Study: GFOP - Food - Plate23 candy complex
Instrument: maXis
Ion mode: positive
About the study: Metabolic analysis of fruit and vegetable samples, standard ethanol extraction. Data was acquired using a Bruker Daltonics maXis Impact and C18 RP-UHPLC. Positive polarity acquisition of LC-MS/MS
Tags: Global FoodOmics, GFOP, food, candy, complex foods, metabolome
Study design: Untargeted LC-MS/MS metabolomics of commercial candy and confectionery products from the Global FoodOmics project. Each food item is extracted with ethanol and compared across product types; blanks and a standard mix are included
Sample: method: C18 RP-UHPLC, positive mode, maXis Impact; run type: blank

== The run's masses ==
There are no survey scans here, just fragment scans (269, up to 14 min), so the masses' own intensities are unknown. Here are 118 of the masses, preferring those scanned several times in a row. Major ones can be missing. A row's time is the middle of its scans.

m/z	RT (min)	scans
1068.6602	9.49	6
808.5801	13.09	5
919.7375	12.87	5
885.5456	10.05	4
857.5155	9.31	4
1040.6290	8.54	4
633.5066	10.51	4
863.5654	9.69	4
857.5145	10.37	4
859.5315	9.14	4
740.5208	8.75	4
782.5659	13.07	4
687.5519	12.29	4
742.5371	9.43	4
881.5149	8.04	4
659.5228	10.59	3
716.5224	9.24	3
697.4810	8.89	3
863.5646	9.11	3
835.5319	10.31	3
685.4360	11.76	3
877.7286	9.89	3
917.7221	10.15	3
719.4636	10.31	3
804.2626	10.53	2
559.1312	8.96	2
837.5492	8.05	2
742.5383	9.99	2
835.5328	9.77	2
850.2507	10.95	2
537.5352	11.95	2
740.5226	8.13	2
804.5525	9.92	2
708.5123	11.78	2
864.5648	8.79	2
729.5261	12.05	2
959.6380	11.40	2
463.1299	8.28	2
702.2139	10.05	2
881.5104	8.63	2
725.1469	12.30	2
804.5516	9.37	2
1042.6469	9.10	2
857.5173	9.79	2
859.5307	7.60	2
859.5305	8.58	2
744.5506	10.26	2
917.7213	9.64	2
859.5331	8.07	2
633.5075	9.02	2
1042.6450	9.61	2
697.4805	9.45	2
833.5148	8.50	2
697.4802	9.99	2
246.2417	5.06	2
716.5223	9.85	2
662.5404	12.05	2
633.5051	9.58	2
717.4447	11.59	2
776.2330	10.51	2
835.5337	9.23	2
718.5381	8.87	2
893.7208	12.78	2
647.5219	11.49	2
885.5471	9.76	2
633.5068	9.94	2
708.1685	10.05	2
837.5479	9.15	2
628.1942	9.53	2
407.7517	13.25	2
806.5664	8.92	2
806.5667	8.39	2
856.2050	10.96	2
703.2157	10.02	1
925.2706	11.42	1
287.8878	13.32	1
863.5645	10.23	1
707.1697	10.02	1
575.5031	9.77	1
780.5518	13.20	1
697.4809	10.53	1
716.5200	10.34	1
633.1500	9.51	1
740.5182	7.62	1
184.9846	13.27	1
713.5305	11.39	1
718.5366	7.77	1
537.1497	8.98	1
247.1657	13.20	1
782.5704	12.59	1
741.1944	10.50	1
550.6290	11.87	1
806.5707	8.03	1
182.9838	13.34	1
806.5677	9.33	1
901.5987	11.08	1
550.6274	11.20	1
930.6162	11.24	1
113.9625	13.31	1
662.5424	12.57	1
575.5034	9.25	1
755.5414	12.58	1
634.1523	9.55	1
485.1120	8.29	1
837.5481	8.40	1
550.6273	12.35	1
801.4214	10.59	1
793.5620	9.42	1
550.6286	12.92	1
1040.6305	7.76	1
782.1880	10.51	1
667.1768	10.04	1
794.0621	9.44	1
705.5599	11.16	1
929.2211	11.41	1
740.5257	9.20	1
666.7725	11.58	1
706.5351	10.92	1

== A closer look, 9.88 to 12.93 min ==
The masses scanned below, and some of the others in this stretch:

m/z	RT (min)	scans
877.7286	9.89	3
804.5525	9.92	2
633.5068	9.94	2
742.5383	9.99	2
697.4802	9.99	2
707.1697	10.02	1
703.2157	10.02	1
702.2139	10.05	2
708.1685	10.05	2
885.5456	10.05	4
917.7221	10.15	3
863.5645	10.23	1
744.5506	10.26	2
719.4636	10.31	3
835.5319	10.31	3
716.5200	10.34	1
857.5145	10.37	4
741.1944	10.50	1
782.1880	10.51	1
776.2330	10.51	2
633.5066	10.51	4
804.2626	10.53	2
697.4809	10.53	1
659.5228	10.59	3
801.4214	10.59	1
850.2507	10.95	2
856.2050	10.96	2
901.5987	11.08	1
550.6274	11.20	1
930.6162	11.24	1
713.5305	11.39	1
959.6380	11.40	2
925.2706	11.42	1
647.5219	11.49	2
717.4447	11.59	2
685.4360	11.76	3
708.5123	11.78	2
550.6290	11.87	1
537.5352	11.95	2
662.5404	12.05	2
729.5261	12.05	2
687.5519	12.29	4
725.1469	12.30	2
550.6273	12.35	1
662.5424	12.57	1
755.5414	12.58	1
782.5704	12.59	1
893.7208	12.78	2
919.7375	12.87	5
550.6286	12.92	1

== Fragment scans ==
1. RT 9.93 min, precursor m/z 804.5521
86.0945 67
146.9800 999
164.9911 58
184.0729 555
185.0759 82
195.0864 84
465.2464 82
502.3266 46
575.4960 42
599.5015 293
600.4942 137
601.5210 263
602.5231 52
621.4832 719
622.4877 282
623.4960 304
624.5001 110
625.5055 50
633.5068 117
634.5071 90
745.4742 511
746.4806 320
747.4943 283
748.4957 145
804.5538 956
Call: Ion formula C44H80NNaO8P+; adduct and structure open. Estimated probability 0.98. Likely class: Glycerophospholipids.
Fragment ions:
  164.9911: C2H7NaO5P+
  601.5210: C42H67NO+•
  745.4742: C41H71NaO8P+
  746.4806: C41H72NaO8P+•
  748.4957: C41H74NaO8P+•
  804.5538: C44H80NNaO8P+ (precursor)

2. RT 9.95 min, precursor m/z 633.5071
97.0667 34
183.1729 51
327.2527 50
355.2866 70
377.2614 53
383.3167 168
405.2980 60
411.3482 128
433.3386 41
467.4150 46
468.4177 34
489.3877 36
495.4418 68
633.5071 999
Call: Ion formula C37H70NaO6+; adduct and structure open. This scan alone may not settle the call.

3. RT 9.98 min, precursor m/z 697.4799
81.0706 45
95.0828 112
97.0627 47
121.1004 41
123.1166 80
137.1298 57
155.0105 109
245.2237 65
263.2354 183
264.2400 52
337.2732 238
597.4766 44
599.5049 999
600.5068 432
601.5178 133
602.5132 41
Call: A weak lead: PA 36:4, C39H69O8P, [M+H]+. Estimated probability 0.52.
Fragment ions:
  121.1004: C9H13+
  123.1166: C9H15+
  155.0105: C3H8O5P+
  263.2354: C18H31O+
  337.2732: C21H37O3+
  599.5049: C39H67O4+
  601.5178: C39H69O4+

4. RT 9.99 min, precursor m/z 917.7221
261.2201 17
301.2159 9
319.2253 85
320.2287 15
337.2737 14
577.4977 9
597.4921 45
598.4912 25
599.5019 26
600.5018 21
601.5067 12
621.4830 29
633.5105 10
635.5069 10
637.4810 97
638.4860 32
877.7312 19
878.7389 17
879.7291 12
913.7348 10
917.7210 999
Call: Best ion formula, uncertain: C57H98NaO7+.
Fragment ions:
  261.2201: C18H29O+
  301.2159: C20H29O2+
  319.2253: C20H31O3+
  337.2737: C21H37O3+
  577.4977: C40H65O2+
  633.5105: C39H69O6+
  917.7210: C57H98NaO7+ (precursor)

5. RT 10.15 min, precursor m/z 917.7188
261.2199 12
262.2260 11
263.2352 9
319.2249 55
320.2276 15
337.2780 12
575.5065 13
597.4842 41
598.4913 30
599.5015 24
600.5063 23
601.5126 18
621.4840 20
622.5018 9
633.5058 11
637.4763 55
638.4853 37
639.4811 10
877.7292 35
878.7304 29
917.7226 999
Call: Best ion formula, uncertain: C57H98NaO7+.
Fragment ions:
  261.2199: C18H29O+
  601.5126: C37H70NaO4+
  637.4763: C39H66NaO5+
  877.7292: C57H97O6+
  917.7226: C57H98NaO7+ (precursor)

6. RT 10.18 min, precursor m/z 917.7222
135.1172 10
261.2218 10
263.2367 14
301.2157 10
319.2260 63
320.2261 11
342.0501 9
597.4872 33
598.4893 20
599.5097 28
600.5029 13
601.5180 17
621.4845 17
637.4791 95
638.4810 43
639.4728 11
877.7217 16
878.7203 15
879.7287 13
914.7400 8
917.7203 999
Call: Best ion formula, uncertain: C57H98NaO7+.
Fragment ions:
  135.1172: C10H15+
  261.2218: C18H29O+
  263.2367: C18H31O+
  301.2157: C20H29O2+
  319.2260: C20H31O3+
  597.4872: C39H65O4+
  598.4893: C37H67NaO4+•
  917.7203: C57H98NaO7+ (precursor)

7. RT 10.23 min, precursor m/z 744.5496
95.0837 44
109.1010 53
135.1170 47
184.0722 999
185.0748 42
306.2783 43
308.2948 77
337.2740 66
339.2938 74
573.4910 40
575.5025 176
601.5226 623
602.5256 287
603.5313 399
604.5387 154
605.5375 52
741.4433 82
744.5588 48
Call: Best ion formula, uncertain: C41H79NO8P+. Estimated probability 0.85. Likely class: Glycerophospholipids. This scan alone may not settle the call.
Fragment ions:
  109.1010: C8H13+
  135.1170: C10H15+
  184.0722: C5H15NO4P+
  306.2783: C20H36NO+
  308.2948: C20H38NO+
  337.2740: C21H37O3+
  575.5025: C37H67O4+
  603.5313: C39H71O4+
  604.5387: C35H75NO4P+
  744.5588: C41H79NO8P+ (precursor)

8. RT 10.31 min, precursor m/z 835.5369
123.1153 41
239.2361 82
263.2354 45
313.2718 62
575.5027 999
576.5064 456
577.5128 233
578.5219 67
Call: A weak lead: PI 34:2, C43H79O13P, [M+H]+. Estimated probability 0.64.
Fragment ions:
  239.2361: C16H31O+
  263.2354: C18H31O+
  313.2718: C19H37O3+
  575.5027: C37H67O4+

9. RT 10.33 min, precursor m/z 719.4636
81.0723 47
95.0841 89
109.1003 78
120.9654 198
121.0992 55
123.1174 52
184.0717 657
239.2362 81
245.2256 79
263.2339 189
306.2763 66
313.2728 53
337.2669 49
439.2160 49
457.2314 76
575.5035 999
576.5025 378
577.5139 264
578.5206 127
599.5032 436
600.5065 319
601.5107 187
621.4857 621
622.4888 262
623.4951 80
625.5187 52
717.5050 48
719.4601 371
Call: Neutral losses: H3PO4 to 621.4857. No confident formula. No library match.

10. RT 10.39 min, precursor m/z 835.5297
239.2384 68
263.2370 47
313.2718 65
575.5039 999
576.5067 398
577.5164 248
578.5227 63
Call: A weak lead: PI 34:2, C43H79O13P, [M+H]+. Estimated probability 0.64.
Fragment ions:
  263.2370: C18H31O+
  313.2718: C19H37O3+
  575.5039: C37H67O4+
  577.5164: C37H69O4+

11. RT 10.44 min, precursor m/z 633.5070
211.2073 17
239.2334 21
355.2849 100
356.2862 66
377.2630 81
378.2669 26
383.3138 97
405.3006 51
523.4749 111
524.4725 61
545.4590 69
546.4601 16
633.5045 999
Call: Ion formula C37H70NaO6+; adduct and structure open. This scan alone may not settle the call.

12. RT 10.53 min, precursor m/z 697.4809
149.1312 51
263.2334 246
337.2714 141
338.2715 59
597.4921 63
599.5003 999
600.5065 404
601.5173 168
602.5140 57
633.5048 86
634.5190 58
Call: A weak lead: PA 36:4, C39H69O8P, [M+H]+. Estimated probability 0.51.
Fragment ions:
  149.1312: C11H17+
  337.2714: C21H37O3+
  599.5003: C39H67O4+
  601.5173: C39H69O4+

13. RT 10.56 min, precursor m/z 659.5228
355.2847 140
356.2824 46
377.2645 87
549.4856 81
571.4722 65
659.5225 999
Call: Best ion formula, uncertain: C39H72NaO6+.
Fragment ions:
  355.2847: C21H39O4+
  377.2645: C21H38NaO4+
  571.4722: C37H63O4+
  659.5225: C39H72NaO6+ (precursor)

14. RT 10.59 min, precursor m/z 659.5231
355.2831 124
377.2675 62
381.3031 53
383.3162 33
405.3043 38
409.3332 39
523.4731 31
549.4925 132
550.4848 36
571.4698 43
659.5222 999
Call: Ion formula C39H72NaO6+; adduct and structure open. This scan alone may not settle the call.

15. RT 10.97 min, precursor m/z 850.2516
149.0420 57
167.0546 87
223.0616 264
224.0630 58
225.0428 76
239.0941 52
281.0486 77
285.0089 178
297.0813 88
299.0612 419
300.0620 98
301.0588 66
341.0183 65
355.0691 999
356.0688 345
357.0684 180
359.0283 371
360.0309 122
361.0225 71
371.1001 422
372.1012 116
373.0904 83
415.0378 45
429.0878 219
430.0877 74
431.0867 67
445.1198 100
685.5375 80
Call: Reads as siloxane background ion. Estimated probability 0.95.

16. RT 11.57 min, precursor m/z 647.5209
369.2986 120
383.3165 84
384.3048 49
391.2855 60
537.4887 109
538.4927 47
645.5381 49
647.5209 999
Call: Best ion formula, uncertain: C38H72NaO6+.
Fragment ions:
  369.2986: C22H41O4+
  383.3165: C23H43O4+
  537.4887: C34H65O4+
  647.5209: C38H72NaO6+ (precursor)

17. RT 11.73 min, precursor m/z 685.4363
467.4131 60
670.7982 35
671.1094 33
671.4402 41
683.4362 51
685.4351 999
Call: Ion formula C42H63NaO4P+; adduct and structure open. This ion alone may not settle the call.

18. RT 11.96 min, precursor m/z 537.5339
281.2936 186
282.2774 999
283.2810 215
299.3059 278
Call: [M+H]+ of C34H68N2O2; a weak lead is N-[2-(hexadecanoylamino)ethyl]hexadecanamide, CCCCCCCCCCCCCCCC(=O)NCCNC(=O)CCCCCCCCCCCCCCC or something close to it. Estimated probability 0.68.
Fragment ions:
  281.2936: C18H37N2+
  282.2774: C18H36NO+
  299.3059: C18H39N2O+

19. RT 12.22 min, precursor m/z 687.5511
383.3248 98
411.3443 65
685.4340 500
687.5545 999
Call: Ion formula C41H76NaO6+; adduct and structure open. This scan alone may not settle the call.

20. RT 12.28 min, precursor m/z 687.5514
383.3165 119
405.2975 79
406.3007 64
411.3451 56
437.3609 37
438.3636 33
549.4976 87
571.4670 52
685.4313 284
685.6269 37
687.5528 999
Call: Ion formula C41H76NaO6+; adduct and structure open. Estimated probability 0.92. Likely class: Glycerolipids.
Fragment ions:
  383.3165: C23H43O4+
  571.4670: C35H64NaO4+
  687.5528: C41H76NaO6+ (precursor)

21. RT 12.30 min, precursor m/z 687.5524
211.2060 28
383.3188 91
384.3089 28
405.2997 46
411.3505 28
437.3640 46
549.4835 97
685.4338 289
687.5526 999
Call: Best ion formula, uncertain: C41H76NaO6+.

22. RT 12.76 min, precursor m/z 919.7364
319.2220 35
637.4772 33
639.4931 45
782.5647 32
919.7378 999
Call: Best ion formula, uncertain: C57H100NaO7+.
Fragment ions:
  319.2220: C18H32NaO3+
  919.7378: C57H100NaO7+ (precursor)

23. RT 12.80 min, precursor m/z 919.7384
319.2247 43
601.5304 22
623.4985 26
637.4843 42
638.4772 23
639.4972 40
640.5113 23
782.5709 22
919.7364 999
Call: Best ion formula, uncertain: C57H100NaO7+.
Fragment ions:
  637.4843: C41H65O5+
  919.7364: C57H100NaO7+ (precursor)

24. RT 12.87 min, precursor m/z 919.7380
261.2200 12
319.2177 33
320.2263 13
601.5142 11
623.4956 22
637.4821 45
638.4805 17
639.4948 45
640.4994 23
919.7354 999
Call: Best ion formula, uncertain: C57H100NaO7+.
Fragment ions:
  261.2200: C18H29O+
  623.4956: C39H68NaO4+
  637.4821: C41H65O5+
  640.4994: C39H69NaO5+•
  919.7354: C57H100NaO7+ (precursor)

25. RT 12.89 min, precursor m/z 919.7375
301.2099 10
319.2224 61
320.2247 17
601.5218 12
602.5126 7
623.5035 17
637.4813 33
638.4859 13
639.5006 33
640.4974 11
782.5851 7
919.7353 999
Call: C57H100NaO7+; most likely C57H100O7 as [M+Na]+. No structure assigned. Estimated probability 0.87. Likely class: Glycerolipids.
Fragment ions:
  319.2224: C18H32NaO3+
  623.5035: C41H67O4+
  640.4974: C39H69NaO5+•
  919.7353: C57H100NaO7+ (precursor)

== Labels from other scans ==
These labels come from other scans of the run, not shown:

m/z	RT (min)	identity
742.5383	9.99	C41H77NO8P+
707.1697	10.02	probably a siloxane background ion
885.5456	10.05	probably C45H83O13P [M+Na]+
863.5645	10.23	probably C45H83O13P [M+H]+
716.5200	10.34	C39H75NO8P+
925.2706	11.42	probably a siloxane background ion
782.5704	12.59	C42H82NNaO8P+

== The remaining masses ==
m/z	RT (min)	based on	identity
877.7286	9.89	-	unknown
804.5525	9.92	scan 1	C44H80NNaO8P+
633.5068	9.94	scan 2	probably C37H70NaO6+
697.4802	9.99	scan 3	tentatively PA 36:4, C39H69O8P [M+H]+
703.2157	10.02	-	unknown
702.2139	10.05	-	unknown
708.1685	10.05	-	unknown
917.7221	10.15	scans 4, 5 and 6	tentatively C57H98NaO7+
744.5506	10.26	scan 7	tentatively C41H79NO8P+
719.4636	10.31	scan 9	unknown
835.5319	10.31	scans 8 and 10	tentatively PI 34:2, C43H79O13P [M+H]+
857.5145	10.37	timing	probably [M+Na]+ of the molecule that gives 835.5319 (tentatively PI 34:2)
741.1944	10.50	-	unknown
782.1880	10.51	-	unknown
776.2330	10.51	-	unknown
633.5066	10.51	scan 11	probably C37H70NaO6+
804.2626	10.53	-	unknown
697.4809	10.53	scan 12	tentatively PA 36:4, C39H69O8P [M+H]+
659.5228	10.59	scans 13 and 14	tentatively C39H72NaO6+
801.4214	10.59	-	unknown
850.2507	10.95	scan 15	probably a siloxane background ion
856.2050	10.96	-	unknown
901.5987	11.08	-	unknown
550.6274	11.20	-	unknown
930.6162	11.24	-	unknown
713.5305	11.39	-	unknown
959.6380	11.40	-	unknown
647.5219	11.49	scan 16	tentatively C38H72NaO6+
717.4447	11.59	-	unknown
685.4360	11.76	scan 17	probably C42H63NaO4P+
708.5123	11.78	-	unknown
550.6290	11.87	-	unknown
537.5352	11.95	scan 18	tentatively N-[2-(hexadecanoylamino)ethyl]hexadecanamide or an isomer, C34H68N2O2 [M+H]+, usually a lab contaminant
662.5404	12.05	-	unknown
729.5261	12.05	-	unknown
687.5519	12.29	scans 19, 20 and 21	probably C41H76NaO6+
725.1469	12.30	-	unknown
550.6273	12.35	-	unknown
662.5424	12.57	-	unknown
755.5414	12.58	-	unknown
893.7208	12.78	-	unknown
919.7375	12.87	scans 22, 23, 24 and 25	probably C57H100O7 [M+Na]+
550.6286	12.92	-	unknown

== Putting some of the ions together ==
- At 10.31 min, 2 masses probably come from one molecule, tentatively PI 34:2 (C43H79O13P): 835.5319 [M+H]+ and 857.5145 [M+Na]+.